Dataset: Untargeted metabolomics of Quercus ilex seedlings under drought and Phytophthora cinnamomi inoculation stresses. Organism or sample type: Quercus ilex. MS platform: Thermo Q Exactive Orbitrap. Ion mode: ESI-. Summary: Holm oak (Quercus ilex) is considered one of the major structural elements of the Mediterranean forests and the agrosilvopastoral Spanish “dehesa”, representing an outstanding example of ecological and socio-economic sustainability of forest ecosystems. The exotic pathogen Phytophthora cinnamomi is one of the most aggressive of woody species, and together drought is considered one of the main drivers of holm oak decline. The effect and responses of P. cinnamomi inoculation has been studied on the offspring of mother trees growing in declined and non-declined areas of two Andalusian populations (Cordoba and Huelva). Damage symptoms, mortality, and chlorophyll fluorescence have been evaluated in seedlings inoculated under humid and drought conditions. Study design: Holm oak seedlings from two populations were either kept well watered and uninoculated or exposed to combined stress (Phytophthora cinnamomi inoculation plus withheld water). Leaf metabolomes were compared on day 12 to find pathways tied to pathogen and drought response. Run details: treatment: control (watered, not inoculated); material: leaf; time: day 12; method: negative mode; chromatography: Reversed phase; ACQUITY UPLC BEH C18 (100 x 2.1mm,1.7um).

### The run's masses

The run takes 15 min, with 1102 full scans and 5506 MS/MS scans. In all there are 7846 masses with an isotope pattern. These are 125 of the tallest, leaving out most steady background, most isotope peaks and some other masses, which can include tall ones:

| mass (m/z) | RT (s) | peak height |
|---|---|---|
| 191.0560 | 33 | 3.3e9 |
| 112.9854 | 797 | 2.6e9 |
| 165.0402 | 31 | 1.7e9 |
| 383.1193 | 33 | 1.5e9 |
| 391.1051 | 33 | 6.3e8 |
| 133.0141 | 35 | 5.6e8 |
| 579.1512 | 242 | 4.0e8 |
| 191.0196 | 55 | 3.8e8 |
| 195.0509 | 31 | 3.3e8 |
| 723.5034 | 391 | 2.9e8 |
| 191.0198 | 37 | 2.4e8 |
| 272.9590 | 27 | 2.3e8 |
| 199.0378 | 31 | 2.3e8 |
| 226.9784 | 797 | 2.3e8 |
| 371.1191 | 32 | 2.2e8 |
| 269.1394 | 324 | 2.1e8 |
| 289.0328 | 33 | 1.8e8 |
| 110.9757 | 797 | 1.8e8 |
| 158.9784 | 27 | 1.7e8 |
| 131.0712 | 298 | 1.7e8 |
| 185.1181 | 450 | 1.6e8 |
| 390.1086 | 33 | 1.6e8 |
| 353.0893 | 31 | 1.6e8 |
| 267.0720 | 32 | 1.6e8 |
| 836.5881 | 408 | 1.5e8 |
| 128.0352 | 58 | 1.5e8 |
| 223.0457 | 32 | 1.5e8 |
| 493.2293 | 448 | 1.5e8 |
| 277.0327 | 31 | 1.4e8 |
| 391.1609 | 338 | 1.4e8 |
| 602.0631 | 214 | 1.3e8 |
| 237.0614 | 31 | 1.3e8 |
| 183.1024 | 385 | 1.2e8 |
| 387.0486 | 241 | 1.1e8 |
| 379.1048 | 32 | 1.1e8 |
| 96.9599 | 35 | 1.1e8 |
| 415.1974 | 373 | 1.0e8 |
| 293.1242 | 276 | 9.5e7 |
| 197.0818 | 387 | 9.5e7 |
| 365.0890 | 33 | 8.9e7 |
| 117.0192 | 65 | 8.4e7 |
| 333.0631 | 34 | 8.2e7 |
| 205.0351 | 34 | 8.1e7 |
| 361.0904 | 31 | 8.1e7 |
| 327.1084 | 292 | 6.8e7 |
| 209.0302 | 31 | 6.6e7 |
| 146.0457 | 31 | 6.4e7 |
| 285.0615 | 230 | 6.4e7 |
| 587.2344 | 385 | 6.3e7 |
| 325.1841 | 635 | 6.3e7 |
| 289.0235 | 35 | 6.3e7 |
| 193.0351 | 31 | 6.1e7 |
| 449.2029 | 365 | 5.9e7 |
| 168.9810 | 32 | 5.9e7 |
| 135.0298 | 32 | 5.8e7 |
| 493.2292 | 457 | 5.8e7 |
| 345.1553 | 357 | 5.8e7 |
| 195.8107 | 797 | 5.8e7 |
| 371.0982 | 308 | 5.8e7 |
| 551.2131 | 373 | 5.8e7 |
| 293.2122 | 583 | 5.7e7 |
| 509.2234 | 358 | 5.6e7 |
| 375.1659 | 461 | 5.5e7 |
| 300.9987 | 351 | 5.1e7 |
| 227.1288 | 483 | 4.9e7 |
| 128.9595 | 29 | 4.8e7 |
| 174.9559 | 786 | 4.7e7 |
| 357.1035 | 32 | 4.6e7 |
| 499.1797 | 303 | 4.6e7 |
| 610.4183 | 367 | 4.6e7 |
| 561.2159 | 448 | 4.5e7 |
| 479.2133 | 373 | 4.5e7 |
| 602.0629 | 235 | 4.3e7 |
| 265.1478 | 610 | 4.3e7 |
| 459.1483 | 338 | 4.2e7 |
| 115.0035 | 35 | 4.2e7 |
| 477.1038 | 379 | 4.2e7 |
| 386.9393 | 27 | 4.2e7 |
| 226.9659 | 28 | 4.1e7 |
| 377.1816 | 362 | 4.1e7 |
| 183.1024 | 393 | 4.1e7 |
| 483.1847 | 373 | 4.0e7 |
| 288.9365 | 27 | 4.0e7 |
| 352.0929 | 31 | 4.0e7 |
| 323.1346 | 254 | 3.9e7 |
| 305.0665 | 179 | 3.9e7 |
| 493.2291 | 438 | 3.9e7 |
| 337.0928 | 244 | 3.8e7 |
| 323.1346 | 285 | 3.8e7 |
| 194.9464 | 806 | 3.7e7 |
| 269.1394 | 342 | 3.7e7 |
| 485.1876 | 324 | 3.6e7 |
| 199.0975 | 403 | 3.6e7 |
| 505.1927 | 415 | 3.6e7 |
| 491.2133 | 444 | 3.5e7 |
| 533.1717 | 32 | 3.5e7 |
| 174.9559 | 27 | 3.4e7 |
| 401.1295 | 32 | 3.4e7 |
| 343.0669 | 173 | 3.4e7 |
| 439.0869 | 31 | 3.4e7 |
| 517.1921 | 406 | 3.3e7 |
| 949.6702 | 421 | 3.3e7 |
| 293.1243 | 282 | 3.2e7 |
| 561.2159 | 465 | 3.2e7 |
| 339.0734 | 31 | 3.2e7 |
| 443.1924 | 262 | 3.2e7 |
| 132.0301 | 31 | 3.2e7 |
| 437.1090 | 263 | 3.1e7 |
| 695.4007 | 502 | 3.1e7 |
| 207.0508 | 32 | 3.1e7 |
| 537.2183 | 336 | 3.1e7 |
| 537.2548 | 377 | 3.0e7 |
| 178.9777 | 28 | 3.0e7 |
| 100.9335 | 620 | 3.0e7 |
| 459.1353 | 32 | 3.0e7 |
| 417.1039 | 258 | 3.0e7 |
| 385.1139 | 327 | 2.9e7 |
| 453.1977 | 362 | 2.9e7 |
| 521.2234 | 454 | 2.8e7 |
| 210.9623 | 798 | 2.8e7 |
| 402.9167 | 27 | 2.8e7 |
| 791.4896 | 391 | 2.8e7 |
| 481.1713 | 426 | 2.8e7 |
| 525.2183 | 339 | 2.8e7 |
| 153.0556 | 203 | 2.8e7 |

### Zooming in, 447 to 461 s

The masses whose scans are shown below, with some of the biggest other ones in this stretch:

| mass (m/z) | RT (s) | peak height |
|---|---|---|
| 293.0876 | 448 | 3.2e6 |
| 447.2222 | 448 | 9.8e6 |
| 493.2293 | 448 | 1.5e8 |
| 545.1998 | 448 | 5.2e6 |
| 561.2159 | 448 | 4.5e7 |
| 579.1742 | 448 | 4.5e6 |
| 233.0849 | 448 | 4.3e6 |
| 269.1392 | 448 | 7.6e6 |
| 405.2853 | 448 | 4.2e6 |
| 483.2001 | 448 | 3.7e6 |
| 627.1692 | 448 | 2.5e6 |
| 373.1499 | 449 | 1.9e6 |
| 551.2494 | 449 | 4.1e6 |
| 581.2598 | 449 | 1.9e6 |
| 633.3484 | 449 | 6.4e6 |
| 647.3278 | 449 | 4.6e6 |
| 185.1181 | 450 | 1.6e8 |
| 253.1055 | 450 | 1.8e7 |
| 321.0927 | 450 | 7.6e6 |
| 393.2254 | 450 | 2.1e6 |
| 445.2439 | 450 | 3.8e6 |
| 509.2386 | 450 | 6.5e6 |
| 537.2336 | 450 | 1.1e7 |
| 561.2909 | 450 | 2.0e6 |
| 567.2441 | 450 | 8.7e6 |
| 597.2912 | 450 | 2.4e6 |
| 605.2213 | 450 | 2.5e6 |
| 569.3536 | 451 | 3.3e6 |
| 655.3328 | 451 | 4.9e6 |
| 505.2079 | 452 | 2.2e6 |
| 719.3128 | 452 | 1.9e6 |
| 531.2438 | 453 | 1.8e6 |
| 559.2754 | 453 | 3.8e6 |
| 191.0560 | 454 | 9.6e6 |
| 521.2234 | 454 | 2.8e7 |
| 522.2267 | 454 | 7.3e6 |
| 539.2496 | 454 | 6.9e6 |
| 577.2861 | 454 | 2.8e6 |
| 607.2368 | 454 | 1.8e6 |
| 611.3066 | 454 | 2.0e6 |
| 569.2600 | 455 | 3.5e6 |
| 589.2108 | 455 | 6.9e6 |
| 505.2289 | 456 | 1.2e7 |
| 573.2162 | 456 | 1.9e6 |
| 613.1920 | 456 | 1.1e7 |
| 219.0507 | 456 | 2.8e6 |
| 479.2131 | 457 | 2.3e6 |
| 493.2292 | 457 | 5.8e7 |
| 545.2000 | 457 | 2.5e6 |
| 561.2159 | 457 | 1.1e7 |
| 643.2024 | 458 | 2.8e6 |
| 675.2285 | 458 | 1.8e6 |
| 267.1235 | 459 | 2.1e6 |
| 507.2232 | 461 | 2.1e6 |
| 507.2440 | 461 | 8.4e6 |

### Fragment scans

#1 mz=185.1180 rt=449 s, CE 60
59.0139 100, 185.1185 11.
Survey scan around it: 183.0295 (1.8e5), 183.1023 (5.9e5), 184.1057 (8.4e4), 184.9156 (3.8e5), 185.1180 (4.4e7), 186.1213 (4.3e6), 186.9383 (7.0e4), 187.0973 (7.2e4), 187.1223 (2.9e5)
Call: Ion formula C10H17O3-; adduct and structure open.
Annotated peaks:
59.0139 = C2H3O2- (C8H14O lost)
185.1185 = precursor

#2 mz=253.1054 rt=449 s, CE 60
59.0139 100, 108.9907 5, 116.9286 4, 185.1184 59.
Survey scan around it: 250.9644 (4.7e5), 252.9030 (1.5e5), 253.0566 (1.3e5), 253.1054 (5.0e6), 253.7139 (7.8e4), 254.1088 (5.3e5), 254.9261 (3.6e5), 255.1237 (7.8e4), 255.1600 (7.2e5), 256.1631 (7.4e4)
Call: Appears at about the same time as scan 1, and together they fit one molecule, C10H18O3, as [M-H]- there and [M-H+HCOONa]- here. So this ion is probably C11H18NaO5-.
Annotated peaks:
59.0139 = C2H3O2- (C9H15NaO3 lost)
108.9907 = C3H2NaO3- (C8H16O2 lost)
185.1184 = C10H17O3- (CHNaO2 lost)

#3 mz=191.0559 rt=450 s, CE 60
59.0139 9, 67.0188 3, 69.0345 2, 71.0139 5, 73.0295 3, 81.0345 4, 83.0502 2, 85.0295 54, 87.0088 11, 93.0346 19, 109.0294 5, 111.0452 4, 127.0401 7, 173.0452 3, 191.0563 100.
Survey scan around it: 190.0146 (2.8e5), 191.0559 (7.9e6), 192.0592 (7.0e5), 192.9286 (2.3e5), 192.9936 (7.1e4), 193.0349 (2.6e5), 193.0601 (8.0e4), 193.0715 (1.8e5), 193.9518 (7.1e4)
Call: C7H12O6, seen as [M-H]-. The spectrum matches Quinic acid, O=C(O)C1(O)CC(O)C(O)C(O)C1 (MSI level 2). Compound class: Organic oxygen compounds / Organooxygen compounds.
Annotated peaks:
59.0139 = C2H3O2- acetate or sugar cross-ring ion
67.0188 = C4H3O- (C3H8O5 lost)
69.0345 = C4H5O- (C3H6O5 lost)
71.0139 = C3H3O2- (C4H8O4 lost)
73.0295 = C3H5O2- (C4H6O4 lost)
81.0345 = C5H5O- (C2H6O5 lost)
83.0502 = C5H7O- (C2H4O5 lost)
85.0295 = C4H5O2- (C3H6O4 lost)
87.0088 = C3H3O3- (C4H8O3 lost)
93.0346 = C6H5O-
109.0294 = C6H5O2-
111.0452 = C6H7O2- (CH4O4 lost)
127.0401 = C6H7O3- (CH2O2 + H2O lost)
173.0452 = C7H9O5- (H2O lost)
191.0563 = precursor

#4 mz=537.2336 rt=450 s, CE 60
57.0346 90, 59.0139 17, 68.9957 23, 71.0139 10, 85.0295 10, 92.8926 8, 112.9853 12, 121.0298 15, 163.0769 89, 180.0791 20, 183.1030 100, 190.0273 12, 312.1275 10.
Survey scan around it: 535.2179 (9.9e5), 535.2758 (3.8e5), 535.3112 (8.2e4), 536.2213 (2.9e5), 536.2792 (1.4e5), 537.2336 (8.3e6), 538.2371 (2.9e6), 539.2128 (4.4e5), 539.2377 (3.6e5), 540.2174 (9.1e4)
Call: Best ion formula, uncertain: C27H37O11-.
Annotated peaks:
57.0346 = C3H5O-
59.0139 = C2H3O2-
71.0139 = C3H3O2-
85.0295 = C4H5O2-
121.0298 = C7H5O2-
163.0769 = C10H11O2-
180.0791 = C10H12O3-•
183.1030 = C10H15O3-
190.0273 = C10H6O4-•

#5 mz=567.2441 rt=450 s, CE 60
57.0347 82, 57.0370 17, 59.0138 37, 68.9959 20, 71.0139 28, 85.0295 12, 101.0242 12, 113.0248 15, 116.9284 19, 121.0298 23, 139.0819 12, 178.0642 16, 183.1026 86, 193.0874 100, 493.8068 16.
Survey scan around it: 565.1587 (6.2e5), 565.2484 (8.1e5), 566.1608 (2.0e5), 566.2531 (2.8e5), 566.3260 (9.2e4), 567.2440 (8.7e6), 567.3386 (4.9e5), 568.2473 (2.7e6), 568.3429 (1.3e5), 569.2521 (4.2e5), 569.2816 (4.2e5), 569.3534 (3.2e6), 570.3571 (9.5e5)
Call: Best ion formula, uncertain: C28H39O12-.
Annotated peaks:
57.0347 = C3H5O-
59.0138 = C2H3O2-
71.0139 = C3H3O2-
85.0295 = C4H5O2-
101.0242 = C4H5O3-
113.0248 = C5H5O3-
121.0298 = C7H5O2-
178.0642 = C10H10O3-•
183.1026 = C10H15O3-
193.0874 = C11H13O3-

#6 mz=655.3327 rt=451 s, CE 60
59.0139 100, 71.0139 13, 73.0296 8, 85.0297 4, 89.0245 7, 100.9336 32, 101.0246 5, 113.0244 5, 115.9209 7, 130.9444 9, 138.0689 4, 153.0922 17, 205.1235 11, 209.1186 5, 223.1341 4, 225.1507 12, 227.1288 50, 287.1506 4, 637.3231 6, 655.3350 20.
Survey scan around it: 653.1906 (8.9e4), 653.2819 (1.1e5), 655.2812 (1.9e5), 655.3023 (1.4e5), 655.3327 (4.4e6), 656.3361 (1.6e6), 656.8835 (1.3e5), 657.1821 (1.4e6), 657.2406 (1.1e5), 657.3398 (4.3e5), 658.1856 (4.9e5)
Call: Best ion formula, uncertain: C33H51O13-.
Annotated peaks:
59.0139 = C2H3O2-
71.0139 = C3H3O2-
73.0296 = C3H5O2-
85.0297 = C4H5O2-
89.0245 = C3H5O3-
101.0246 = C4H5O3-
113.0244 = C5H5O3-
153.0922 = C9H13O2-
205.1235 = C13H17O2-
209.1186 = C12H17O3-
223.1341 = C13H19O3-
225.1507 = C13H21O3-
227.1288 = C12H19O4-
287.1506 = C14H23O6-
637.3231 = C33H49O12- (H2O lost)
655.3350 = precursor

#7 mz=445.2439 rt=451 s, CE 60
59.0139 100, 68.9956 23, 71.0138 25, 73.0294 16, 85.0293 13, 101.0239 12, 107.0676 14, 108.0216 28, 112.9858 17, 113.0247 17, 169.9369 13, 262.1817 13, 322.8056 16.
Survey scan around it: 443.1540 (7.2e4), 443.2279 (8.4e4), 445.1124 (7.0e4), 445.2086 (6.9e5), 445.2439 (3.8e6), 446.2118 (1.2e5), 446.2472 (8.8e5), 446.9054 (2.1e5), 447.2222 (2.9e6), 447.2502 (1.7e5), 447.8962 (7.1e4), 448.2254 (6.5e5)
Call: Ion formula C22H37O9-; adduct and structure open.
Annotated peaks:
59.0139 = C2H3O2-
71.0138 = C3H3O2-
73.0294 = C3H5O2-
85.0293 = C4H5O2-
101.0239 = C4H5O3-
108.0216 = C6H4O2-•
113.0247 = C5H5O3-

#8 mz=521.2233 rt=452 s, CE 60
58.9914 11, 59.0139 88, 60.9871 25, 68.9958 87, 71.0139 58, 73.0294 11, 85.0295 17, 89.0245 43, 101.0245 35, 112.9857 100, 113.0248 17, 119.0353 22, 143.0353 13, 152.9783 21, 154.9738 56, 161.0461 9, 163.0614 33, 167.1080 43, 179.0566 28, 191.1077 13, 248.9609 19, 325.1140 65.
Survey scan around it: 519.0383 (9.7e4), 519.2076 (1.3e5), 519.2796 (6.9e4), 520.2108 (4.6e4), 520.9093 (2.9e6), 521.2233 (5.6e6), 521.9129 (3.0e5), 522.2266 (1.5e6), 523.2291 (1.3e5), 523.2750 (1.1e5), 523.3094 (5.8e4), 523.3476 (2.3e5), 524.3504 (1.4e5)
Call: Likely formula C22H36O11 ([M+HCOO]-, ion C23H37O13-).
Annotated peaks:
59.0139 = C2H3O2-
71.0139 = C3H3O2-
73.0294 = C3H5O2-
85.0295 = C4H5O2-
89.0245 = C3H5O3-
101.0245 = C4H5O3-
113.0248 = C5H5O3-
119.0353 = C4H7O4-
143.0353 = C6H7O4-
161.0461 = C6H9O5-
163.0614 = C6H11O5-
167.1080 = C10H15O2-
179.0566 = C6H11O6-
191.1077 = C12H15O2-
325.1140 = C12H21O10- (C11H16O3 lost)
Structure candidates for C22H36O11 [M+HCOO]-, most likely first:
0.23 CC(C)=CCCC(C)=CC(=O)OC1OC(COC2OC(C)C(O)C(O)C2O)C(O)C(O)C1O
0.77 not listed

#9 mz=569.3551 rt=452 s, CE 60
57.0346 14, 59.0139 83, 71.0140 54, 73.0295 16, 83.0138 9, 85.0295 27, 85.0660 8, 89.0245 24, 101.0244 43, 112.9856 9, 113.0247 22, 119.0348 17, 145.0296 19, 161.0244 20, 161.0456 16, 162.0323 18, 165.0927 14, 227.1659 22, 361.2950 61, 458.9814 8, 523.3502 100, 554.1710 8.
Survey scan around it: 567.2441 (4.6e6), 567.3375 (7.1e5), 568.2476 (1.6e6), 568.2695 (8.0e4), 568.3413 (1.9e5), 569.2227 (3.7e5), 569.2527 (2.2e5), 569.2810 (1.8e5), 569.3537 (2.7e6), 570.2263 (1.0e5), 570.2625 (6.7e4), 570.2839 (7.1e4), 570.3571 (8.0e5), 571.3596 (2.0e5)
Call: Ion formula C27H53O12-; adduct and structure open.
Annotated peaks:
57.0346 = C3H5O-
59.0139 = C2H3O2-
71.0140 = C3H3O2-
73.0295 = C3H5O2-
83.0138 = C4H3O2-
85.0295 = C4H5O2-
85.0660 = C5H9O-
89.0245 = C3H5O3-
101.0244 = C4H5O3-
113.0247 = C5H5O3-
119.0348 = C4H7O4-
145.0296 = C9H5O2-
161.0244 = C9H5O3-
161.0456 = C6H9O5-
162.0323 = C9H6O3-•
165.0927 = C10H13O2-
227.1659 = C13H23O3-
523.3502 = C26H51O10- (CH2O2 lost)

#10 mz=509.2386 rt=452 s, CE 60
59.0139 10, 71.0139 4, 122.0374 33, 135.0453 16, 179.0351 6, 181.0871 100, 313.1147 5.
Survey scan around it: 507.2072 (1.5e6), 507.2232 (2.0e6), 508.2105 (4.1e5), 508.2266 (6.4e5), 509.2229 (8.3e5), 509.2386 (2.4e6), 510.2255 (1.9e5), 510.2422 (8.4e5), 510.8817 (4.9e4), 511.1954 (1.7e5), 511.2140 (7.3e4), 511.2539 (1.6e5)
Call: Best ion formula, uncertain: C26H37O10-.
Annotated peaks:
59.0139 = C2H3O2-
71.0139 = C3H3O2-
122.0374 = C7H6O2-•
135.0453 = C8H7O2-
179.0351 = C9H7O4-
181.0871 = C10H13O3-
313.1147 = C11H21O10- (C15H16 lost)

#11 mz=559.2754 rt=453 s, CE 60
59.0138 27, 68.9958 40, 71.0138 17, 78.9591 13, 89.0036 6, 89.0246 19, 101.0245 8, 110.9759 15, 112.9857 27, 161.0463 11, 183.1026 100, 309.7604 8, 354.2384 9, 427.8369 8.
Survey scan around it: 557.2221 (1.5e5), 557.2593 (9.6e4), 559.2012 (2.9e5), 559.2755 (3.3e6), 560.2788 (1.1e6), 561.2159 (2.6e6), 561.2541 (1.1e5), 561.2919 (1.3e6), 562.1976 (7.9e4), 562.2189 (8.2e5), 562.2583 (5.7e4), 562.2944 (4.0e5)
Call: Ion formula C27H43O12-; adduct and structure open.
Annotated peaks:
59.0138 = C2H3O2-
71.0138 = C3H3O2-
89.0246 = C3H5O3-
101.0245 = C4H5O3-
161.0463 = C6H9O5-
183.1026 = C10H15O3-

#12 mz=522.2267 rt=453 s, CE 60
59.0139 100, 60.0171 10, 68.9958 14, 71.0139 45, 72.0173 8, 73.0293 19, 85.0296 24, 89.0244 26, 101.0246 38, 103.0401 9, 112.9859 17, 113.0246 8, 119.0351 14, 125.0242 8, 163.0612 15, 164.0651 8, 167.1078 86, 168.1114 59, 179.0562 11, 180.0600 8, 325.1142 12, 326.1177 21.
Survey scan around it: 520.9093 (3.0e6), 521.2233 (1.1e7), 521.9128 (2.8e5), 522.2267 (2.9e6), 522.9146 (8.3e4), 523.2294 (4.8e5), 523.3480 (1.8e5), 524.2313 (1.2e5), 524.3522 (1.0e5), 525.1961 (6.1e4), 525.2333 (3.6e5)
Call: Likely formula C22H36O11 ([M+HCOO]-, ion C23H37O13-). The selected precursor is its M+1 isotope peak.

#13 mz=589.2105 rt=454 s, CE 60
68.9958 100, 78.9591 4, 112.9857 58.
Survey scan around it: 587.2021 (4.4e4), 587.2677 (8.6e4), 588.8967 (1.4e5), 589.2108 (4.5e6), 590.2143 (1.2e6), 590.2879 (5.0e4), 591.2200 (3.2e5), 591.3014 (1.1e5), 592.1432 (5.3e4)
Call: Elutes with scan 8, and the two masses fit one molecule, C22H36O11, as [M+HCOO]- there and [M+HCOO+HCOONa]- here. The ion is then C24H38NaO15-.
Annotated peaks:
68.9958 = CH2NaO2-
112.9857 = C2H2NaO4-

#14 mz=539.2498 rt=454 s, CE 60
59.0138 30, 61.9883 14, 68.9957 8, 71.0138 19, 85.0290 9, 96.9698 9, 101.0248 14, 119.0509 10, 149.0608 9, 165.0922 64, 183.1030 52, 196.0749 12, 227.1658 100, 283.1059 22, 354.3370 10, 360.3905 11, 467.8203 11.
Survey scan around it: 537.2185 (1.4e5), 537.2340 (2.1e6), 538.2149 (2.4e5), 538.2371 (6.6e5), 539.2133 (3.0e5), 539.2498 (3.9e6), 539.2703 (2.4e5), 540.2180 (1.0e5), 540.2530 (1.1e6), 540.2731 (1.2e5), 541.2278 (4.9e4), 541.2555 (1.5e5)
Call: Best ion formula, uncertain: C27H39O11-.
Annotated peaks:
59.0138 = C2H3O2-
71.0138 = C3H3O2-
85.0290 = C4H5O2-
101.0248 = C4H5O3-
119.0509 = C8H7O-
149.0608 = C9H9O2-
165.0922 = C10H13O2-
183.1030 = C10H15O3-
196.0749 = C10H12O4-•
227.1658 = C13H23O3-

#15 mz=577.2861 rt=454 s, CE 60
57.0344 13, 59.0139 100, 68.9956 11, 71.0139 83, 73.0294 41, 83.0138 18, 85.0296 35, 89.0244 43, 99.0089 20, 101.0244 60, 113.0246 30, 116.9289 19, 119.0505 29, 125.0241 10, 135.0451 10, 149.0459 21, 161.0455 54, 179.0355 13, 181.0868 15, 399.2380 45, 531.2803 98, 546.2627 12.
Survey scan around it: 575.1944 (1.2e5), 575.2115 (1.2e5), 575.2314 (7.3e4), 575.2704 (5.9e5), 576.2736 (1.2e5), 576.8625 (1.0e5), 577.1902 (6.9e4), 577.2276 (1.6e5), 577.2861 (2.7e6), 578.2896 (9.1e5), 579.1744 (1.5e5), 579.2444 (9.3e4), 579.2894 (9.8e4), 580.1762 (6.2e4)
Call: Level 3: related to the [M+HCOO]- ion of a known compound, CC12CCC(C(OC3OC(COC4OCC(O)(CO)C4O)C(O)C(O)C3O)C1)C(C)(C)O2, with +C5H8 (+68.0626 Da). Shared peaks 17, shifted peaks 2. Likely C26H44O11, observed as [M+HCOO]-. The scaffold is a hypothesis.
Annotated peaks:
57.0344 = C3H5O-
59.0139 = C2H3O2-
71.0139 = C3H3O2-
73.0294 = C3H5O2-
83.0138 = C4H3O2-
85.0296 = C4H5O2-
89.0244 = C3H5O3-
99.0089 = C4H3O3-
101.0244 = C4H5O3-
113.0246 = C5H5O3-
125.0241 = C6H5O3-
149.0459 = C5H9O5-
161.0455 = C6H9O5-
181.0868 = C10H13O3-
399.2380 = C21H35O7- (C6H10O6 lost)
531.2803 = C26H43O11- (CH2O2 lost)

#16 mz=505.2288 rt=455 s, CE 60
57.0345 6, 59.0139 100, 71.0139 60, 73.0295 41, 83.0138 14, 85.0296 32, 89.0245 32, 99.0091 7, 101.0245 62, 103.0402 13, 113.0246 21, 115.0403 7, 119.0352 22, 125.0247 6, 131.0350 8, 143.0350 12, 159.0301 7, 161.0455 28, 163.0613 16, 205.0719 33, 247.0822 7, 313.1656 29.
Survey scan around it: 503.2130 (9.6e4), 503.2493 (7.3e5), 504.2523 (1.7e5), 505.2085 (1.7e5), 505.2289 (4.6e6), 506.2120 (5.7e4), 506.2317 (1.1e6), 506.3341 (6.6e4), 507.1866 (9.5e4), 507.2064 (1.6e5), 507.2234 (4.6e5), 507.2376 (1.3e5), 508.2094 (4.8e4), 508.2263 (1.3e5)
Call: Ion formula C23H37O12-; adduct and structure open. Class: Prenol lipids.
Annotated peaks:
57.0345 = C3H5O-
59.0139 = C2H3O2-
71.0139 = C3H3O2-
73.0295 = C3H5O2-
83.0138 = C4H3O2-
85.0296 = C4H5O2-
89.0245 = C3H5O3-
99.0091 = C4H3O3-
101.0245 = C4H5O3-
103.0402 = C4H7O3-
113.0246 = C5H5O3-
115.0403 = C5H7O3-
119.0352 = C4H7O4-
125.0247 = C6H5O3-
131.0350 = C5H7O4-
143.0350 = C6H7O4-
159.0301 = C6H7O5-
161.0455 = C6H9O5-
163.0613 = C6H11O5-
205.0719 = C8H13O6-
247.0822 = C10H15O7-
313.1656 = C16H25O6- (C7H12O6 lost)

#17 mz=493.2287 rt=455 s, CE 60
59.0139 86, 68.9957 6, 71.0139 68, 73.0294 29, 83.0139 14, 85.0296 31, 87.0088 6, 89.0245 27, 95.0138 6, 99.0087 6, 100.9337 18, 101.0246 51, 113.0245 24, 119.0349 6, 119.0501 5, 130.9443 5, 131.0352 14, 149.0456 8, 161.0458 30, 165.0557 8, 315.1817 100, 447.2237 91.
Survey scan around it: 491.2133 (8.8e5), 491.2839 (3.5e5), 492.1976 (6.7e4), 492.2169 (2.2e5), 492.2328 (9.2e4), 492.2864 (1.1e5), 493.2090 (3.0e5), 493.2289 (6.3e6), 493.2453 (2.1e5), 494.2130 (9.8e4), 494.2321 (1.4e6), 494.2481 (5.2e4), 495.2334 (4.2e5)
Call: Ion formula C22H37O12-; adduct and structure open. Class: Prenol lipids.
Annotated peaks:
59.0139 = C2H3O2-
71.0139 = C3H3O2-
73.0294 = C3H5O2-
83.0139 = C4H3O2-
85.0296 = C4H5O2-
87.0088 = C3H3O3-
89.0245 = C3H5O3-
95.0138 = C5H3O2-
99.0087 = C4H3O3-
101.0246 = C4H5O3-
113.0245 = C5H5O3-
119.0349 = C4H7O4-
119.0501 = C8H7O-
131.0352 = C5H7O4-
149.0456 = C5H9O5-
161.0458 = C6H9O5-
165.0557 = C9H9O3-
315.1817 = C16H27O6- (C6H10O6 lost)
447.2237 = C21H35O10- (CH2O2 lost)

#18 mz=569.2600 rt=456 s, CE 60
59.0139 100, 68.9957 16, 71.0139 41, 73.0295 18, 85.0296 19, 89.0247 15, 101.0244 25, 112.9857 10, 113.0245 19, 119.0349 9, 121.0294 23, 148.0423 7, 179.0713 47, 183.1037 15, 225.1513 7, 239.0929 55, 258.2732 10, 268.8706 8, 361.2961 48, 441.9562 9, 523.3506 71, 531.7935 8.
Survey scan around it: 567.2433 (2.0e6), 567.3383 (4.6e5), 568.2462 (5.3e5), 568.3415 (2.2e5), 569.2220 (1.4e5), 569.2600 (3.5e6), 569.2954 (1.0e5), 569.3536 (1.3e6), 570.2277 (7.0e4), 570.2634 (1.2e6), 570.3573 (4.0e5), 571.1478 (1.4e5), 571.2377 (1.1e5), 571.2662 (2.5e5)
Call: Best ion formula, uncertain: C28H41O12-.
Annotated peaks:
59.0139 = C2H3O2-
71.0139 = C3H3O2-
73.0295 = C3H5O2-
85.0296 = C4H5O2-
89.0247 = C3H5O3-
101.0244 = C4H5O3-
113.0245 = C5H5O3-
119.0349 = C4H7O4-
121.0294 = C7H5O2-
179.0713 = C10H11O3-
183.1037 = C10H15O3-
239.0929 = C12H15O5-

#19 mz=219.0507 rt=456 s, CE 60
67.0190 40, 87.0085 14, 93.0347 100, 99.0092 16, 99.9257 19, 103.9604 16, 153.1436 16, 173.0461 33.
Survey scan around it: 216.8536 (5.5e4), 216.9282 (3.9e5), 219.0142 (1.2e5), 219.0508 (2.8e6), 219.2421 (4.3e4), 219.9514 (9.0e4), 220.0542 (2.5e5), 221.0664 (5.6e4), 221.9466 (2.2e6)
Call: Ion formula C8H11O7-; adduct and structure open. Class: Organooxygen compounds.
Annotated peaks:
67.0190 = C4H3O- (C4H8O6 lost)
87.0085 = C3H3O3- (C5H8O4 lost)
93.0347 = C6H5O- (C2H6O6 lost)
99.0092 = C4H3O3- (C4H8O4 lost)
173.0461 = C7H9O5- (CH2O2 lost)

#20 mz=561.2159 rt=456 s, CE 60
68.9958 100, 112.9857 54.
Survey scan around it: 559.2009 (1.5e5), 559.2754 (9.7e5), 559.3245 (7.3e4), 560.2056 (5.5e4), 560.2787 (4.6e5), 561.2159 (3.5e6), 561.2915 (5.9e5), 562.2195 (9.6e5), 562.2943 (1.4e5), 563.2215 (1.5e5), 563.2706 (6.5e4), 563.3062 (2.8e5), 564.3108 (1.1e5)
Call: Ion formula C23H38NaO14-; adduct and structure open. This ion alone may not settle the call.
Annotated peaks:
68.9958 = CH2NaO2-
112.9857 = C2H2NaO4-

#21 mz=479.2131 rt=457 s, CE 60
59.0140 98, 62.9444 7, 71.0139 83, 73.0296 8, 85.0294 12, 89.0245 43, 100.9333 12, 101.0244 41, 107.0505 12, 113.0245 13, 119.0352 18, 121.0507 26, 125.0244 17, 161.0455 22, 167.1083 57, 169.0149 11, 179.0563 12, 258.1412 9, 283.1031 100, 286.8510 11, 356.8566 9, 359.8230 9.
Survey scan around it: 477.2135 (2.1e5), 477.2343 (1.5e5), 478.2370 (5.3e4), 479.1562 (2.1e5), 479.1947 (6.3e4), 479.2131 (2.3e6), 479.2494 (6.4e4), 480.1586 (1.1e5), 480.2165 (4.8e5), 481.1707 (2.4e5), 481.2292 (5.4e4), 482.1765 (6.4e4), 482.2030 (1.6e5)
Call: Ion formula C21H35O12-; adduct and structure open.
Annotated peaks:
59.0140 = C2H3O2-
71.0139 = C3H3O2-
73.0296 = C3H5O2-
85.0294 = C4H5O2-
89.0245 = C3H5O3-
101.0244 = C4H5O3-
107.0505 = C7H7O-
113.0245 = C5H5O3-
119.0352 = C4H7O4-
121.0507 = C4H9O4-
125.0244 = C6H5O3-
161.0455 = C6H9O5-
167.1083 = C10H15O2-
169.0149 = C7H5O5-
179.0563 = C6H11O6-
283.1031 = C10H19O9- (C11H16O3 lost)

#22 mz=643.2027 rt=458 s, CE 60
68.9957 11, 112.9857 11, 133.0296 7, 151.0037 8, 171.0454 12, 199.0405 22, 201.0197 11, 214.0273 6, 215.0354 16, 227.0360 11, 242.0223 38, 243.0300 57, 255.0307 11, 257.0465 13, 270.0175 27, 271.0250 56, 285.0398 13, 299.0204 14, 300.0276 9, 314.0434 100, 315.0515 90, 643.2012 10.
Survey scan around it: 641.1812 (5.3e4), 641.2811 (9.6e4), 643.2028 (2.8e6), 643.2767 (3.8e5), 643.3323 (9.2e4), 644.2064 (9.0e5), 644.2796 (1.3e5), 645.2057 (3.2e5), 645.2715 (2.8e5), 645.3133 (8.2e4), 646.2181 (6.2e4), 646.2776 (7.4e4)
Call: Best ion formula, uncertain: C32H35O14-.
Annotated peaks:
133.0296 = C8H5O2-
171.0454 = C11H7O2-
199.0405 = C12H7O3-
215.0354 = C12H7O4-
227.0360 = C13H7O4-
243.0300 = C13H7O5-
257.0465 = C14H9O5-
285.0398 = C15H9O6-
314.0434 = C16H10O7-•
315.0515 = C16H11O7-
643.2012 = precursor

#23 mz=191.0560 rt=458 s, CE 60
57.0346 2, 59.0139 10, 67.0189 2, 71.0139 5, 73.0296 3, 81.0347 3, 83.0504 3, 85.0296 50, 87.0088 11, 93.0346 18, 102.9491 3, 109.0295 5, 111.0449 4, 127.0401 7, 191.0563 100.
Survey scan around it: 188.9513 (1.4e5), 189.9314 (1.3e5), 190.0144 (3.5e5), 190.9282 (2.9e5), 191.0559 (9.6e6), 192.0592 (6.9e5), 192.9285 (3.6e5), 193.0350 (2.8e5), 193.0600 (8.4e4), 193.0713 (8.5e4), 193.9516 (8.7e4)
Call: Putatively Quinic acid (C7H12O6, [M-H]-): O=C(O)C1(O)CC(O)C(O)C(O)C1. Belongs to Organic oxygen compounds / Organooxygen compounds.
Annotated peaks:
57.0346 = C3H5O- (C4H6O5 lost)
59.0139 = C2H3O2- acetate or sugar cross-ring ion
67.0189 = C4H3O- (C3H8O5 lost)
71.0139 = C3H3O2- (C4H8O4 lost)
73.0296 = C3H5O2- (C4H6O4 lost)
81.0347 = C5H5O- (C2H6O5 lost)
83.0504 = C5H7O- (C2H4O5 lost)
85.0296 = C4H5O2- (C3H6O4 lost)
87.0088 = C3H3O3- (C4H8O3 lost)
93.0346 = C6H5O-
109.0295 = C6H5O2-
111.0449 = C6H7O2- (CH4O4 lost)
127.0401 = C6H7O3- (CH2O2 + H2O lost)
191.0563 = precursor

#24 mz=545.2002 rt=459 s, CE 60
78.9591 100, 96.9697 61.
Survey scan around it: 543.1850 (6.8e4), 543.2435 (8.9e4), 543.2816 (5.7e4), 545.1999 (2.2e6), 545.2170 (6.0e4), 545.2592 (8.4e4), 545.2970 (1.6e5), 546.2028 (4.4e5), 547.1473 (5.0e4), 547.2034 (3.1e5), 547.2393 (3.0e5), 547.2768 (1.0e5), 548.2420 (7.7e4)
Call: Ion formula C22H38ClO13-; adduct and structure open. This ion alone may not settle the call.
Annotated peaks:
78.9591 = CClO2-
96.9697 = CH2ClO3-

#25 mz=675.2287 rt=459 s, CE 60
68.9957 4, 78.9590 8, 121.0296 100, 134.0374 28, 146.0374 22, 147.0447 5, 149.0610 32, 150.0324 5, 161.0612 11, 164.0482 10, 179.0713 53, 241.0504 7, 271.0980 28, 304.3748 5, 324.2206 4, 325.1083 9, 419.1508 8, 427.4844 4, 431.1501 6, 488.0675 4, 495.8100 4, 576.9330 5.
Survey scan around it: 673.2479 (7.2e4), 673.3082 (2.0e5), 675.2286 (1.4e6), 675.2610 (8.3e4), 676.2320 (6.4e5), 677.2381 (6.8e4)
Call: Best ion formula, uncertain: C33H39O15-.
Annotated peaks:
121.0296 = C7H5O2-
134.0374 = C8H6O2-•
146.0374 = C9H6O2-•
147.0447 = C9H7O2-
149.0610 = C9H9O2-
161.0612 = C10H9O2-
164.0482 = C9H8O3-•
179.0713 = C10H11O3-
241.0504 = C14H9O4-
271.0980 = C16H15O4-
325.1083 = C19H17O5-
419.1508 = C25H23O6-
431.1501 = C26H23O6-

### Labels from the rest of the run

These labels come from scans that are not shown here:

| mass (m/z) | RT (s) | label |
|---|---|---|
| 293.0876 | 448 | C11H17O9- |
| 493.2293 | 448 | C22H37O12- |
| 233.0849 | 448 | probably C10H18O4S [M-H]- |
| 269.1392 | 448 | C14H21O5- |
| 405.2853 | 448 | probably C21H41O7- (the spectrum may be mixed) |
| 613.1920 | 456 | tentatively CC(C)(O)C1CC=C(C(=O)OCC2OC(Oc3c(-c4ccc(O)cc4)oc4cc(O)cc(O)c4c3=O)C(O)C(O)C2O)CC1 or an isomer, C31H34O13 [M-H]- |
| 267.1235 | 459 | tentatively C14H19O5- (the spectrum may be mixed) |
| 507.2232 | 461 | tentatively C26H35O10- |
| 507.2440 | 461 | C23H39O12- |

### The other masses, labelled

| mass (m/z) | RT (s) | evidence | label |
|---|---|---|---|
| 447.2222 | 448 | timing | probably [M-H]- of the molecule that gives 493.2293 (C21H36O10) |
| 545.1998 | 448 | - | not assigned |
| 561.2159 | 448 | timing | probably [M+HCOO+HCOONa]- of the molecule that gives 493.2293 (C21H36O10) |
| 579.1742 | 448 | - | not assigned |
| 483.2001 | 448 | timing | probably [M+Cl]- of the molecule that gives 493.2293 (C21H36O10) |
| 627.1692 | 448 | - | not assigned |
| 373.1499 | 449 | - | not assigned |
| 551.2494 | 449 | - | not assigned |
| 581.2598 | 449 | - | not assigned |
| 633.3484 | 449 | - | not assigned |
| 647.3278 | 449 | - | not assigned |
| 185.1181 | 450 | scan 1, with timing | probably [M-H]- of the molecule that gives 253.1055 (C10H18O3) |
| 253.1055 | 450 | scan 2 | probably C10H18O3 [M-H+HCOONa]- |
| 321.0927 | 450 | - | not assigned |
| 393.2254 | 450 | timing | probably [2M+Na-2H]- of the molecule that gives 253.1055 (C10H18O3) |
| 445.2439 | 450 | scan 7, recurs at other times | C22H37O9- (perhaps background, or a peak's tail) |
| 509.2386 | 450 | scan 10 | tentatively C26H37O10- |
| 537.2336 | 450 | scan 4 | tentatively C27H37O11- |
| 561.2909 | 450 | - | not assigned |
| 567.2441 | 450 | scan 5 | tentatively C28H39O12- |
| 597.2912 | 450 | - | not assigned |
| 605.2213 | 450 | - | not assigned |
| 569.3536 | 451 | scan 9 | C27H53O12- |
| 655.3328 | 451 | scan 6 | tentatively C33H51O13- |
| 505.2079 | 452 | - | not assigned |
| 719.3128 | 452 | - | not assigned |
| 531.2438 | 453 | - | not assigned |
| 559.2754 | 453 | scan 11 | C27H43O12- |
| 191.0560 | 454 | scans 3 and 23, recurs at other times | putatively Quinic acid, C7H12O6 [M-H]- (perhaps background, or a peak's tail) |
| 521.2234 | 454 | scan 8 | probably C22H36O11 [M+HCOO]- |
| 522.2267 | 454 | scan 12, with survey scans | probably an isotope peak of 521.2234 |
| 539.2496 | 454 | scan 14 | tentatively C27H39O11- |
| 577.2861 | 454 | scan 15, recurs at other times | probably C26H44O11 [M+HCOO]- (perhaps background, or a peak's tail) |
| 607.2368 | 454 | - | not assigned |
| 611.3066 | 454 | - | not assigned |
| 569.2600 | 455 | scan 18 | tentatively C28H41O12- |
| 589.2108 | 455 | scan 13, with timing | probably [M+HCOO+HCOONa]- of the molecule that gives 521.2234 (C22H36O11) |
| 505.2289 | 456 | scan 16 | C23H37O12- |
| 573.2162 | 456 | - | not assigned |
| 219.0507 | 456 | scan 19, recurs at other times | C8H11O7- (perhaps background, or a peak's tail) |
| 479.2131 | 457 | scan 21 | C21H35O12- |
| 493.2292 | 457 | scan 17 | C22H37O12- |
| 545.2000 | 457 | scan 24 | probably C22H38ClO13- |
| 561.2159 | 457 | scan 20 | probably C23H38NaO14- |
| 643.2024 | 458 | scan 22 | tentatively C32H35O14- |
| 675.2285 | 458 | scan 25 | tentatively C33H39O15- |

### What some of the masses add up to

- At 448 s, 4 masses probably come from one molecule, C21H36O10: 493.2293 [M+HCOO]-, 447.2222 [M-H]-, 483.2001 [M+Cl]- and 561.2159 [M+HCOO+HCOONa]-.
- At 450 s, 3 masses probably come from one molecule, C10H18O3: 253.1055 [M-H+HCOONa]-, 185.1181 [M-H]- and 393.2254 [2M+Na-2H]-.
- At 454 s, 2 masses probably come from one molecule, C22H36O11: 521.2234 [M+HCOO]- and 589.2108 [M+HCOO+HCOONa]-.